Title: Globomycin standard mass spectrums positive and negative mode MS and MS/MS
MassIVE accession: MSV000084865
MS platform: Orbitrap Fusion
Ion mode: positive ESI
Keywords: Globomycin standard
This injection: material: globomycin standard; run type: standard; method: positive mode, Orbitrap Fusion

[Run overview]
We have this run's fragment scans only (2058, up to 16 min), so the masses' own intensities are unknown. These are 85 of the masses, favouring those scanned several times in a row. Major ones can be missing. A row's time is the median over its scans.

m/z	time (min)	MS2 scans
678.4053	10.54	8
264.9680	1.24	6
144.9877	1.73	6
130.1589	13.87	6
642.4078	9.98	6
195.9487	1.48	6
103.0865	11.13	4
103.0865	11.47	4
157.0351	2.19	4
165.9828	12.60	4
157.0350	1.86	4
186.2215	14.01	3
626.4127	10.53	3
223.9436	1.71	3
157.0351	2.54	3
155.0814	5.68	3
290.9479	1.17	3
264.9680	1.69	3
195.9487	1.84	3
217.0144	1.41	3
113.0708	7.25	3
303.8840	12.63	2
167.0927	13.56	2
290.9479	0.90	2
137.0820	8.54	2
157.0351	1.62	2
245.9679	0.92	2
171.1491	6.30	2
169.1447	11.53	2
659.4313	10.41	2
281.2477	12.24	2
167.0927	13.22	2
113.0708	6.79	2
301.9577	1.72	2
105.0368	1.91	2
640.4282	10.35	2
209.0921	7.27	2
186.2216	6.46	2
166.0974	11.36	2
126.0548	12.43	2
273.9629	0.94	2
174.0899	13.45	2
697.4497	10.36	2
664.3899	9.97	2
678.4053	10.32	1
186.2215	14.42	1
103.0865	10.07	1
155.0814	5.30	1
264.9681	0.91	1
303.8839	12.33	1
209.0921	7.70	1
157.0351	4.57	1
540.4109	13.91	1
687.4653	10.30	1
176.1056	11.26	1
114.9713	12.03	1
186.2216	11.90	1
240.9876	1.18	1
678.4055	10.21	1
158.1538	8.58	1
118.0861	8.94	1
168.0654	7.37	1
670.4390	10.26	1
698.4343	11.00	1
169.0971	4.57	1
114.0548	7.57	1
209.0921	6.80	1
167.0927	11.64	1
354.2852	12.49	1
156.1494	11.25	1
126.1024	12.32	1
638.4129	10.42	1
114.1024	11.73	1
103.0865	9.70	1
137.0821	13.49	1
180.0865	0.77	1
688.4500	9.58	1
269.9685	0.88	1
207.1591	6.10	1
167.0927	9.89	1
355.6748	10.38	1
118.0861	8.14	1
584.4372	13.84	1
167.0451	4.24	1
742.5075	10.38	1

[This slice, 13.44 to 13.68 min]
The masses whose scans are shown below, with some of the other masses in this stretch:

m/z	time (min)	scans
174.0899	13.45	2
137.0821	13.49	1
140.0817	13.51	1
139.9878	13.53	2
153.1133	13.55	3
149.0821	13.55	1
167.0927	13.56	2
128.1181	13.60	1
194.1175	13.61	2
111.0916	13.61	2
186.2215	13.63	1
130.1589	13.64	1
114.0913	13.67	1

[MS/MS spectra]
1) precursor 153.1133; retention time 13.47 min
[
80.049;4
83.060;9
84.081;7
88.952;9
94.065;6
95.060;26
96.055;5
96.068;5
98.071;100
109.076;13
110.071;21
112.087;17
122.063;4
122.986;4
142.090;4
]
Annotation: C7H13N4+; most likely C7H12N4 as [M+H]+. No structure assigned.
Assigned peaks:
- 80.049 C5H6N+ (C2H7N3 lost)
- 83.060 C4H7N2+ (C3H6N2 lost)
- 84.081 C5H10N+ (C2H3N3 lost)
- 94.065 C6H8N+ (CH5N3 lost)
- 95.060 C5H7N2+ (C2H6N2 lost)
- 96.055 C4H6N3+ (C3H7N lost)
- 98.071 C4H8N3+ (C3H5N lost)
- 109.076 C6H9N2+ (CH4N2 lost)
- 110.071 C5H8N3+ (C2H5N lost)
- 112.087 C5H10N3+ (C2H3N lost)

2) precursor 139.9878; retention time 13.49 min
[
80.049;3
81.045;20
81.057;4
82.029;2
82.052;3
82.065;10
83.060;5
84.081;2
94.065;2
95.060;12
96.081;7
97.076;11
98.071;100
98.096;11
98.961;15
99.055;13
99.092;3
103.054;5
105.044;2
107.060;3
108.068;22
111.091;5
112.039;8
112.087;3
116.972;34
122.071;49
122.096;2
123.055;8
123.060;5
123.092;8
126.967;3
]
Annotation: No confident formula. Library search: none.

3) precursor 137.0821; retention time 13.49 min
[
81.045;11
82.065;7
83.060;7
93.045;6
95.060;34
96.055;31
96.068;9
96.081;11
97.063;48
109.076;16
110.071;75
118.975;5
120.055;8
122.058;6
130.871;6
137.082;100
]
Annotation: Composition C6H9N4+; not identified further.
Assigned peaks:
- 81.045 C4H5N2+ (C2H4N2 lost)
- 82.065 C5H8N+ (CHN3 lost)
- 83.060 C4H7N2+ (C2H2N2 lost)
- 93.045 C5H5N2+ (CH4N2 lost)
- 95.060 C5H7N2+ (CH2N2 lost)
- 96.055 C4H6N3+ (C2H3N lost)
- 110.071 C5H8N3+ (HCN lost)
- 120.055 C6H6N3+ (NH3 lost)
- 137.082 precursor

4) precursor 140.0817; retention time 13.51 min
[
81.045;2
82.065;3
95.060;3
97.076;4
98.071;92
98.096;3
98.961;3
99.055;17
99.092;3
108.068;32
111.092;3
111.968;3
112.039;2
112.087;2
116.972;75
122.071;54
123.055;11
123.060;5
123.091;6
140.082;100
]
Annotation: C6H10N3O+; most likely C6H9N3O as [M+H]+. No structure assigned.
Assigned peaks:
- 98.071 C4H8N3+ (C2H2O lost)
- 99.055 C4H7N2O+ (C2H3N lost)
- 122.071 C6H8N3+ (H2O lost)
- 123.055 C6H7N2O+ (NH3 lost)
- 140.082 precursor

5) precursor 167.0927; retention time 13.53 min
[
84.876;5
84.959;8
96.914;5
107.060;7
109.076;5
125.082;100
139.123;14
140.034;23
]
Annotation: C7H11N4O+; most likely C7H10N4O as [M+H]+. No structure assigned. Class: Organonitrogen compounds.
Chance of each structure for C7H10N4O [M+H]+:
- CC(=O)Nc1nc(C)nc(C)n1 (in silico) 0.09
- CC(=O)Nc1nnc(C)c(C)n1 (in silico) 0.08
- something else 0.83
Assigned peaks:
- 107.060 C6H7N2+ (CH4N2O lost)
- 109.076 C6H9N2+ (CH2N2O lost)
- 125.082 C5H9N4+ (C2H2O lost)

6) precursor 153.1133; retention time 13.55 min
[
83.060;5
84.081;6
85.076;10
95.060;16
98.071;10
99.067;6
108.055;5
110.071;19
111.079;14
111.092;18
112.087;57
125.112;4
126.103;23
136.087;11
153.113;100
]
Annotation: Composition C7H13N4+; not identified further.
Assigned peaks:
- 83.060 C4H7N2+ (C3H6N2 lost)
- 84.081 C5H10N+ (C2H3N3 lost)
- 85.076 C4H9N2+ (C3H4N2 lost)
- 95.060 C5H7N2+ (C2H6N2 lost)
- 98.071 C4H8N3+ (C3H5N lost)
- 108.055 C5H6N3+ (C2H7N lost)
- 110.071 C5H8N3+ (C2H5N lost)
- 111.092 C6H11N2+ (CH2N2 lost)
- 112.087 C5H10N3+ (C2H3N lost)
- 126.103 C6H12N3+ (HCN lost)
- 136.087 C7H10N3+ (NH3 lost)
- 153.113 precursor

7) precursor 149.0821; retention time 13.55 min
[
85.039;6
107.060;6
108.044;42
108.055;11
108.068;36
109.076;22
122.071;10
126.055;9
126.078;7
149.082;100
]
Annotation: C7H9N4+; most likely C7H8N4 as [M+H]+. No structure assigned.
Chance of each structure for C7H8N4 [M+H]+:
- 5,7-Dimethyl-[1,2,4]triazolo[4,3-a]pyrimidine, Cc1cc(C)n2cnnc2n1 0.08
- 6-methyl-7,8-dihydropteridine, CC1=Nc2cncnc2NC1 0.03
- something else 0.89
Assigned peaks:
- 107.060 C6H7N2+ (CH2N2 lost)
- 108.055 C5H6N3+ (C2H3N lost)
- 108.068 C6H8N2+•
- 109.076 C6H9N2+ (CN2 lost)
- 122.071 C6H8N3+ (HCN lost)
- 149.082 precursor

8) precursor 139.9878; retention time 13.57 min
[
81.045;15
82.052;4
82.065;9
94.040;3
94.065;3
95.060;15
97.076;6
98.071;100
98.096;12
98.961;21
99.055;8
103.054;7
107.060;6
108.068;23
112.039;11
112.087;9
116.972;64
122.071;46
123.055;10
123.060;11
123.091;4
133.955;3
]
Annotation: No confident formula. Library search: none.

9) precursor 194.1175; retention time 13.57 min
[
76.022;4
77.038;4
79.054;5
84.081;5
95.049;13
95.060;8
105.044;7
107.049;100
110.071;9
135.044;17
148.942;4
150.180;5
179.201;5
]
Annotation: Composition C11H16NO2+; not identified further. This scan alone may not settle the call.
Assigned peaks:
- 77.038 C6H5+ (C5H11NO2 lost)
- 79.054 C6H7+ (C5H9NO2 lost)
- 84.081 C5H10N+ (C6H6O2 lost)
- 95.049 C6H7O+ (C5H9NO lost)
- 107.049 C7H7O+ (C4H9NO lost)
- 135.044 C8H7O2+ (C3H9N lost)

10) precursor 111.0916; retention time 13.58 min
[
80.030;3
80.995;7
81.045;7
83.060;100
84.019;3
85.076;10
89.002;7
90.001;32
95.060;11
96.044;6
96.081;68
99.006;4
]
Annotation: Composition C6H11N2+; not identified further.
Assigned peaks:
- 81.045 C4H5N2+ (C2H6 lost)
- 83.060 C4H7N2+ (C2H4 lost)
- 85.076 C4H9N2+ (C2H2 lost)
- 95.060 C5H7N2+ (CH4 lost)

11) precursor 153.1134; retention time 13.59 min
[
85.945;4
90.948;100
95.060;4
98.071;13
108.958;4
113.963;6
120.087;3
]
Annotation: Composition C7H13N4+; not identified further. This scan alone may not settle the call. Much of the strong signal is not assigned to this ion.

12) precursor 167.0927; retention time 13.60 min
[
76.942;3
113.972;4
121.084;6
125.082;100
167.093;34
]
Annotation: C7H11N4O+; most likely C7H10N4O as [M+H]+. No structure assigned.
Assigned peaks:
- 125.082 C5H9N4+ (C2H2O lost)
- 167.093 precursor

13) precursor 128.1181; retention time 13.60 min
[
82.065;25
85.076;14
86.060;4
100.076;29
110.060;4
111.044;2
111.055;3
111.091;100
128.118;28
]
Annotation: C6H14N3+; most likely C6H13N3 as [M+H]+. No structure assigned.
Assigned peaks:
- 82.065 C5H8N+ (CH6N2 lost)
- 85.076 C4H9N2+ (C2H5N lost)
- 111.091 C6H11N2+ (NH3 lost)
- 128.118 precursor

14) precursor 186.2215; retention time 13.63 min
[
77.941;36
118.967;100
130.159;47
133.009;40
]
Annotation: Composition C12H28N+; not identified further. Much of the strong signal is not assigned to this ion.

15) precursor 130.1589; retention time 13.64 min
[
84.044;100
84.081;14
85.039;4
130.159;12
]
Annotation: Tentative composition C8H20N+. Much of the strong signal is not assigned to this ion.

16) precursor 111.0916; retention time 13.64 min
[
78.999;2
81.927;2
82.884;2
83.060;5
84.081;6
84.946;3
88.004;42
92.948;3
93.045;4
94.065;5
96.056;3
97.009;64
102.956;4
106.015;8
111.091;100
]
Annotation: Composition C6H11N2+; not identified further. This scan alone may not settle the call. Much of the strong signal is not assigned to this ion.

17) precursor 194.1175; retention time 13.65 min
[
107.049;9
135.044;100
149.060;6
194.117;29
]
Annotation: Composition C11H16NO2+; not identified further.
Assigned peaks:
- 107.049 C7H7O+ (C4H9NO lost)
- 135.044 C8H7O2+ (C3H9N lost)
- 149.060 C9H9O2+ (C2H7N lost)
- 194.117 precursor

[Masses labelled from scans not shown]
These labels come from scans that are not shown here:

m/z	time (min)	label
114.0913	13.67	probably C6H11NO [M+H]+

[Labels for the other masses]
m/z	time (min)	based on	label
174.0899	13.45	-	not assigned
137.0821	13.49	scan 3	C6H9N4+
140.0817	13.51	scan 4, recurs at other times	probably C6H9N3O [M+H]+ (perhaps background, or a peak's tail)
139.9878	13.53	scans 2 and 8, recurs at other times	not assigned (perhaps background, or a peak's tail)
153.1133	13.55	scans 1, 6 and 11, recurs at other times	probably C7H12N4 [M+H]+ (perhaps background, or a peak's tail)
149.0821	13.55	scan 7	probably C7H8N4 [M+H]+
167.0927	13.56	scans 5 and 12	probably C7H10N4O [M+H]+
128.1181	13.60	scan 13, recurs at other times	probably C6H13N3 [M+H]+ (perhaps background, or a peak's tail)
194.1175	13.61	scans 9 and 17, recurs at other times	probably C11H16NO2+ (perhaps background, or a peak's tail)
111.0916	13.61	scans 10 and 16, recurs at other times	C6H11N2+ (perhaps background, or a peak's tail)
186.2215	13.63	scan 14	probably C12H28N+ (the spectrum may be mixed)
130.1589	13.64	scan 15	tentatively C8H20N+ (the spectrum may be mixed)